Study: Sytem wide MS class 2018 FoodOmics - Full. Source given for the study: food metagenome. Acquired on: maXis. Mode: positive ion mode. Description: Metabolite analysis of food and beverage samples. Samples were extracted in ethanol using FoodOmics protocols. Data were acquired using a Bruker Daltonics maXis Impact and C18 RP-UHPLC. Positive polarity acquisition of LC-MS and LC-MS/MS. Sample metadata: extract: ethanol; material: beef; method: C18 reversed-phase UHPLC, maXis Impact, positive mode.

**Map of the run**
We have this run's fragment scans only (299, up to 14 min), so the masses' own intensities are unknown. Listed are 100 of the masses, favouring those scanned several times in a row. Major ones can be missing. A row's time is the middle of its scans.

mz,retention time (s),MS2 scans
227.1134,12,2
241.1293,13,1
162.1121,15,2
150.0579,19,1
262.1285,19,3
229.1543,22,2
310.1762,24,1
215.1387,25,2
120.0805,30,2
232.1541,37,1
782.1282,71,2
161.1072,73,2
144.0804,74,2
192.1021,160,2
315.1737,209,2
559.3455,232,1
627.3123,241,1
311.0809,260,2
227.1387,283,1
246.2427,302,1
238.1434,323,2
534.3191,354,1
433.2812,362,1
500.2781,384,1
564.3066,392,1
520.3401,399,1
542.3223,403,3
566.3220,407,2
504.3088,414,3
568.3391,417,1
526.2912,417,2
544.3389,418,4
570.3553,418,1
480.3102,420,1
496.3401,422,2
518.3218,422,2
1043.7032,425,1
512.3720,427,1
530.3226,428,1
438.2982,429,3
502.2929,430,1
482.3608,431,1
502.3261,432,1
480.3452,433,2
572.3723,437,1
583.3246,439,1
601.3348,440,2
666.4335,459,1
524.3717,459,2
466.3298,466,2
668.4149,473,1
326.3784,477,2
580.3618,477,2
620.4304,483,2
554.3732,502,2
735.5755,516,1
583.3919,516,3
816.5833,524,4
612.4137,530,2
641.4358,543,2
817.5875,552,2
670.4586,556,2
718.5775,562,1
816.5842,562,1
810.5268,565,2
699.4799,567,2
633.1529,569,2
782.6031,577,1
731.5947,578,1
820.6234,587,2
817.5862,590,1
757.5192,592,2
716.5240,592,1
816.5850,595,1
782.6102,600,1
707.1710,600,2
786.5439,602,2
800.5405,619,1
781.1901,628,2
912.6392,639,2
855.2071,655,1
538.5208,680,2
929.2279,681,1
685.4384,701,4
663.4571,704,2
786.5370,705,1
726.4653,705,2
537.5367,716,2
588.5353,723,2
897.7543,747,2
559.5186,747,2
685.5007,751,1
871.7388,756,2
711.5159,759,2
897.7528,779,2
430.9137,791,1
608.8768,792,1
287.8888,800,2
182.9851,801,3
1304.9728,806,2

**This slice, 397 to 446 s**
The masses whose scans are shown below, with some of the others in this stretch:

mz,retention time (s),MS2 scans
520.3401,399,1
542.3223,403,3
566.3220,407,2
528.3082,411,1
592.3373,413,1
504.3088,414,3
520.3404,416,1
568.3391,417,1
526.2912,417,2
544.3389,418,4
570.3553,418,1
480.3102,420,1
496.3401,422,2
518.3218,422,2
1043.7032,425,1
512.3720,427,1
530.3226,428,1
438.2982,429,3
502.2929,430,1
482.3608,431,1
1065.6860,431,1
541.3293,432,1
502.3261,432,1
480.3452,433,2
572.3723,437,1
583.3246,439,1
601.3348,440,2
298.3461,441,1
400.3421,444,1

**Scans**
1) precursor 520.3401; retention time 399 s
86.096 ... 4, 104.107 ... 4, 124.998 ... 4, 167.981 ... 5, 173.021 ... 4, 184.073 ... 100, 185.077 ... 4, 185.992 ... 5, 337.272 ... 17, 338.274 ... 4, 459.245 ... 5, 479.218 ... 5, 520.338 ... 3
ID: LPC 18:2, C26H50NO7P, [M+H]+; lysophosphatidylcholine by its class-specific fragments. Double-bond position and branching are not determined.
Peak formulas, by exact mass:
  86.096 C5H12N+
  337.272 C21H37O3+
  520.338 C26H51NO7P+ precursor

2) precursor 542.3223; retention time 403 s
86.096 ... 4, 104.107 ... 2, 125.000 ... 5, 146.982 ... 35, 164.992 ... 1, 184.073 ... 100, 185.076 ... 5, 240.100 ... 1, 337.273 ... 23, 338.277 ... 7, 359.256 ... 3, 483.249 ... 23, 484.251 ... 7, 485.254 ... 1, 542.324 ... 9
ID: Elutes with scan 1, and the two masses fit one molecule, C26H50NO7P, as [M+H]+ there and [M+Na]+ here. The ion is then C26H50NNaO7P+.
Peak formulas, by exact mass:
  86.096 C5H12N+
  146.982 C2H5NaO4P+
  337.273 C21H37O3+
  483.249 C23H41NaO7P+ (C3H9N lost)
  542.324 C26H50NNaO7P+ precursor

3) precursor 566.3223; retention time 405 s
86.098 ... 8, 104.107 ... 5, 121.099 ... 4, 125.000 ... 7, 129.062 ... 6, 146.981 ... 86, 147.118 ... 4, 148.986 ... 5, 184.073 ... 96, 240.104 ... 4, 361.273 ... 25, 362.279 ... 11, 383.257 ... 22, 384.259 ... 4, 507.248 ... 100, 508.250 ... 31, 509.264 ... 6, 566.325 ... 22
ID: Ion formula C28H50NNaO7P+; adduct and structure open. (p = 0.94). Likely class: Glycerophospholipids.
Peak formulas, by exact mass:
  104.107 C5H14NO+
  125.000 C2H6O4P+
  146.981 C2H5NaO4P+
  361.273 C23H37O3+
  507.248 C25H41NaO7P+ (C3H9N lost)
  509.264 C25H43NaO7P+ (C3H7N lost)
  566.325 C28H50NNaO7P+ precursor

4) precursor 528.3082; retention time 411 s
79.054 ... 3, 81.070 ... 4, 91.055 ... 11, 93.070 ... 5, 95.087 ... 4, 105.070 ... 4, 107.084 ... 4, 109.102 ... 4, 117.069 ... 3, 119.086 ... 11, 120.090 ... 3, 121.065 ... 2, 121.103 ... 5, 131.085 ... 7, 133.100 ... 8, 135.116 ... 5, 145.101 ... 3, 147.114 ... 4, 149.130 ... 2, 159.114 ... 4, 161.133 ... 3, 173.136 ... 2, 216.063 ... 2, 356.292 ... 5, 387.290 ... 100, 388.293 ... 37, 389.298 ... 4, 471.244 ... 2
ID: LPE 22:5, C27H46NO7P, [M+H]+; lysophosphatidylethanolamine by its class-specific fragments. The chain is known only by its carbons and double bonds.
Peak formulas, by exact mass:
  81.070 C6H9+
  93.070 C7H9+
  105.070 C8H9+
  107.084 C8H11+
  119.086 C9H11+
  131.085 C10H11+
  133.100 C10H13+
  135.116 C10H15+
  356.292 C24H38NO+
  387.290 C25H39O3+

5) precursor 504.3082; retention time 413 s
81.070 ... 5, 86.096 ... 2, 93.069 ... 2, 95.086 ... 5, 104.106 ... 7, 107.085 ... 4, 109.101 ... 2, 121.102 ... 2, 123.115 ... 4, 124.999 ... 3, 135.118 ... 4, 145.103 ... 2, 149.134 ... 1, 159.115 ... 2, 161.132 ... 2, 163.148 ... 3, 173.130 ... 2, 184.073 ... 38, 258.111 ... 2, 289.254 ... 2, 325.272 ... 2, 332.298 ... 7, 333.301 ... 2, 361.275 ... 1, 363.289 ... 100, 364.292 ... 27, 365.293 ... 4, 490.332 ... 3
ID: Ion formula C25H47NO7P+; adduct and structure open. (p = 1.00). Likely class: Glycerophospholipids.
Peak formulas, by exact mass:
  81.070 C6H9+
  95.086 C7H11+
  104.106 C5H14NO+
  107.085 C8H11+
  363.289 C23H39O3+

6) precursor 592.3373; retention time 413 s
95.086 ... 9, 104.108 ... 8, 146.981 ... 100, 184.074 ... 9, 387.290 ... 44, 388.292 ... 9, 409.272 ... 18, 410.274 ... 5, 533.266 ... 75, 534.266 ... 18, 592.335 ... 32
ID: Probably LPC 22:5, C30H52NO7P, as [M+Na]+. (p = 0.84).
Peak formulas, by exact mass:
  146.981 C2H5NaO4P+
  592.335 C30H52NNaO7P+ precursor

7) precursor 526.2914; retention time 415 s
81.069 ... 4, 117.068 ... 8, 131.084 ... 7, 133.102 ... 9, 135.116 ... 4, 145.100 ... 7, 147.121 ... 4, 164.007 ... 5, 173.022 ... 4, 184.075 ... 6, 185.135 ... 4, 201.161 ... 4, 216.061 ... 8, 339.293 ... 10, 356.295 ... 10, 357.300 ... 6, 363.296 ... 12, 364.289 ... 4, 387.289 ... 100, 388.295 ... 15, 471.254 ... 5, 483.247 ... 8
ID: Probably LPE 20:3, C25H46NO7P, as [M+Na]+. This ion alone may not settle the call. (p = 0.86).
Peak formulas, by exact mass:
  131.084 C10H11+
  135.116 C10H15+
  339.293 C24H37N+•
  356.295 C24H38NO+
  357.300 C21H41O4+
  483.247 C23H41NaO7P+ (C2H5N lost)

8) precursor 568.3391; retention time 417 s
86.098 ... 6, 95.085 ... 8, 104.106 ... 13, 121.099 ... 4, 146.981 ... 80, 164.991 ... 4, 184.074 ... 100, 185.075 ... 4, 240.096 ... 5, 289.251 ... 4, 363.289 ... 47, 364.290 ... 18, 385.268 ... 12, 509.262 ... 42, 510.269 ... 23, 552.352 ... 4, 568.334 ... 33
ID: Best ion formula, uncertain: C28H52NNaO7P+. (p = 0.74). Likely class: Glycerophospholipids.
Peak formulas, by exact mass:
  95.085 C7H11+
  104.106 C5H14NO+
  146.981 C2H5NaO4P+
  164.991 C2H7NaO5P+
  363.289 C23H39O3+
  509.262 C25H43NaO7P+ (C3H9N lost)
  510.269 C25H44NaO7P+•
  568.334 C28H52NNaO7P+ precursor

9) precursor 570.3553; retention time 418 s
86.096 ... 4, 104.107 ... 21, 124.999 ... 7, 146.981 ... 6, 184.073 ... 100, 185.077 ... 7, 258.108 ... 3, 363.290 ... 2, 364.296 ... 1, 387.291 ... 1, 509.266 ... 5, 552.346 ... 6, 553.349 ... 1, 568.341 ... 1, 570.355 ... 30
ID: Comes out with scan 6, and together they fit one molecule, C30H52NO7P, as [M+Na]+ there and [M+H]+ here. Probably LPC 22:5, C30H52NO7P, as [M+H]+. (p = 0.89).
Peak formulas, by exact mass:
  86.096 C5H12N+
  104.107 C5H14NO+
  124.999 C2H6O4P+
  552.346 C30H51NO6P+ (H2O lost)
  570.355 C30H53NO7P+ precursor

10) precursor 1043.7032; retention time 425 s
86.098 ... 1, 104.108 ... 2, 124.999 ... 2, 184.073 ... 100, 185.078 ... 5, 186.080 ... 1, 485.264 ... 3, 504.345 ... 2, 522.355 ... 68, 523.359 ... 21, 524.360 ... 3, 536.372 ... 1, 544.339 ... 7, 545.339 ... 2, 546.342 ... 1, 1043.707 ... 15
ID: Ion formula C52H105N2O14P2+; adduct and structure open. (p = 0.90) Likely class: Glycerophospholipids.

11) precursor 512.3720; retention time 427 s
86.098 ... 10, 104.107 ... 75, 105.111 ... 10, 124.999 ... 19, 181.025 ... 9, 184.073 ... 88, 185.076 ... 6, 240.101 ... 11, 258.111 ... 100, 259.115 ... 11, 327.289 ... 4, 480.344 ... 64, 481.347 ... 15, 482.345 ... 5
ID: Likely formula C25H54NO7P ([M+H]+, ion C25H55NO7P+). (p = 0.99). Likely class: Glycerophospholipids.
Candidates for C25H54NO7P [M+H]+, with the chance of each:
  1-O-(2-methoxyhexadecyl)-glycerol-3-phosphocholine, CCCCCCCCCCCCCCC(COCC(O)COP(=O)([O-])OCC[N+](C)(C)C)OC, p=23%
  CCCCCCCCCCCCCCCC(OC)OCC(O)COP(=O)([O-])OCC[N+](C)(C)C (in silico), p=13%
  something else, p=64%
Peak formulas, by exact mass:
  104.107 C5H14NO+
  124.999 C2H6O4P+
  181.025 C5H10O5P+
  327.289 C20H39O3+
  480.344 C24H51NO6P+ (CH4O lost)

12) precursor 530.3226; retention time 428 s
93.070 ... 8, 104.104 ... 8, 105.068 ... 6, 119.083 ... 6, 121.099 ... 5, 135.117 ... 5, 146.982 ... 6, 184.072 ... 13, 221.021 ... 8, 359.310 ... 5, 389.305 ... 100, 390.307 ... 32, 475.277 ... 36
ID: Ion formula C27H49NO7P+; adduct and structure open. (p = 0.91). Likely class: Glycerophospholipids. A better scan would help confirm this.
Peak formulas, by exact mass:
  93.070 C7H9+
  135.117 C10H15+
  221.021 C7H10O6P+
  389.305 C25H41O3+

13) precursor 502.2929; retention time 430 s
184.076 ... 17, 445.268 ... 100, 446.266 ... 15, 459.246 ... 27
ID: A weak lead: LPE 18:1, C23H46NO7P, [M+Na]+. A better scan would help confirm this. (p = 0.66).
Peak formulas, by exact mass:
  446.266 C22H41NO6P+
  459.246 C21H41NaO7P+ (C2H5N lost)

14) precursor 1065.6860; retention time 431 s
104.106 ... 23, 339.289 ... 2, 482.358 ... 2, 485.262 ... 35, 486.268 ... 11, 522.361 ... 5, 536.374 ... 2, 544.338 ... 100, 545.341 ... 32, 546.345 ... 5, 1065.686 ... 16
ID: Ion formula C52H104N2NaO14P2+; adduct and structure open. Much of the strong signal is not assigned to this ion.

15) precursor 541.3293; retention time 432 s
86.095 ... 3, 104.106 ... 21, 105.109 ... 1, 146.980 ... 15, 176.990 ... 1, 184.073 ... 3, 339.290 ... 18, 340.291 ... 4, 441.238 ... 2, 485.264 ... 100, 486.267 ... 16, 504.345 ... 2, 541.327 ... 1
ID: Losses from the precursor: C4H8 to 485.264. Low-mass fragments fit 104.106 C5H14NO+. Often a marker: 104.106 (choline); isomers are possible. No formula scored well. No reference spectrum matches.

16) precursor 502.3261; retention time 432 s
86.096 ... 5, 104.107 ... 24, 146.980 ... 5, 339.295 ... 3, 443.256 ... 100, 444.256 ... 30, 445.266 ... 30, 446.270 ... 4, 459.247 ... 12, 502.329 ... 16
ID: Ion formula C24H50NNaO6P+; adduct and structure open. A better scan would help confirm this.

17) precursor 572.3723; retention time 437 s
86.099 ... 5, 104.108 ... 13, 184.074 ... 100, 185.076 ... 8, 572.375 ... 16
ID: A weak lead: LPC 22:4, C30H54NO7P, [M+H]+. (p = 0.52).
Peak formulas, by exact mass:
  104.108 C5H14NO+
  572.375 C30H55NO7P+ precursor

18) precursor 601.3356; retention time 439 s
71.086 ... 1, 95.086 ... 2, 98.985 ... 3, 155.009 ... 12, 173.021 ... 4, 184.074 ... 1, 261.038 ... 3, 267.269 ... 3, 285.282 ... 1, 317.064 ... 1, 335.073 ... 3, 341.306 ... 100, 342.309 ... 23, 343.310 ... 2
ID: Probably LPI 18:0, C27H53O12P, as [M+H]+. (p = 0.78).
Peak formulas, by exact mass:
  341.306 C21H41O3+

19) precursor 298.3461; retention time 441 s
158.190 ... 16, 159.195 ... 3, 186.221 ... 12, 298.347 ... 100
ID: Ion formula C20H44N+; adduct and structure open. (p = 1.00). Likely class: Organonitrogen compounds.
Peak formulas, by exact mass:
  158.190 C10H24N+
  186.221 C12H28N+
  298.347 C20H44N+ precursor

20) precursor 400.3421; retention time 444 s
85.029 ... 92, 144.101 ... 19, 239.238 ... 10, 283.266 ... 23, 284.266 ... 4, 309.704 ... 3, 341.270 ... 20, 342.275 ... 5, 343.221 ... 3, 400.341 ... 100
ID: CAR 16:0, C23H45NO4, [M+H]+; acylcarnitine by its class-specific fragments. Branching and the place of the chain on the backbone are not determined.
Peak formulas, by exact mass:
  85.029 C4H5O2+
  144.101 C7H14NO2+
  400.341 C23H46NO4+ precursor

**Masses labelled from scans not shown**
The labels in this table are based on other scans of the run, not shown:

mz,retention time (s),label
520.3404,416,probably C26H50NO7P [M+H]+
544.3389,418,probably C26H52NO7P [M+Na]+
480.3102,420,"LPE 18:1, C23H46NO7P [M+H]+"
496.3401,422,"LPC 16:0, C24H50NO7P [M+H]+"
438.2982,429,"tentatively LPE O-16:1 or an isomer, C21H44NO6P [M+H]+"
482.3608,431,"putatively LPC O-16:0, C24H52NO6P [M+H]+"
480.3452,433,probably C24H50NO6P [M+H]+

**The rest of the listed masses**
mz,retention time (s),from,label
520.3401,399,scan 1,"LPC 18:2, C26H50NO7P [M+H]+"
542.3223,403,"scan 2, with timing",probably [M+Na]+ of the molecule that gives 520.3401 (LPC 18:2)
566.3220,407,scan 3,C28H50NNaO7P+
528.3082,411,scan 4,"LPE 22:5, C27H46NO7P [M+H]+"
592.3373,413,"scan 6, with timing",probably [M+Na]+ of the molecule that gives 570.3553 (likely LPC 22:5)
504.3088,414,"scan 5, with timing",probably [M+H]+ of the molecule that gives 526.2912 (likely LPE 20:3)
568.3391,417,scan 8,tentatively C28H52NNaO7P+
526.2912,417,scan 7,"likely LPE 20:3, C25H46NO7P [M+Na]+"
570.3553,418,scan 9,"likely LPC 22:5, C30H52NO7P [M+H]+"
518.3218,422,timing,probably [M+Na]+ of the molecule that gives 496.3401 (LPC 16:0)
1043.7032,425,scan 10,C52H105N2O14P2+
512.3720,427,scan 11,probably C25H54NO7P [M+H]+
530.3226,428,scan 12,probably C27H49NO7P+
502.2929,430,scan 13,"tentatively LPE 18:1, C23H46NO7P [M+Na]+"
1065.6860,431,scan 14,probably C52H104N2NaO14P2+ (the spectrum may be mixed)
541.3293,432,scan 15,no label
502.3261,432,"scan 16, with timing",probably [M+Na]+ of the molecule that gives 480.3452 (C24H50NO6P)
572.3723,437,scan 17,"tentatively LPC 22:4, C30H54NO7P [M+H]+"
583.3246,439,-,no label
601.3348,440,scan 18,"likely LPI 18:0, C27H53O12P [M+H]+"
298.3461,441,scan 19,C20H44N+
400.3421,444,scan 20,"CAR 16:0, C23H45NO4 [M+H]+"

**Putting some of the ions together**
- At 399 s, 2 masses probably come from one molecule, LPC 18:2 (C26H50NO7P): 520.3401 [M+H]+ and 542.3223 [M+Na]+.
- At 417 s, 2 masses probably come from one molecule, likely LPE 20:3 (C25H46NO7P): 526.2912 [M+Na]+ and 504.3088 [M+H]+.
- At 418 s, 2 masses probably come from one molecule, likely LPC 22:5 (C30H52NO7P): 570.3553 [M+H]+ and 592.3373 [M+Na]+.
- At 422 s, 2 masses probably come from one molecule, LPC 16:0 (C24H50NO7P): 496.3401 [M+H]+ and 518.3218 [M+Na]+.
- At 433 s, 2 masses probably come from one molecule, C24H50NO6P: 480.3452 [M+H]+ and 502.3261 [M+Na]+.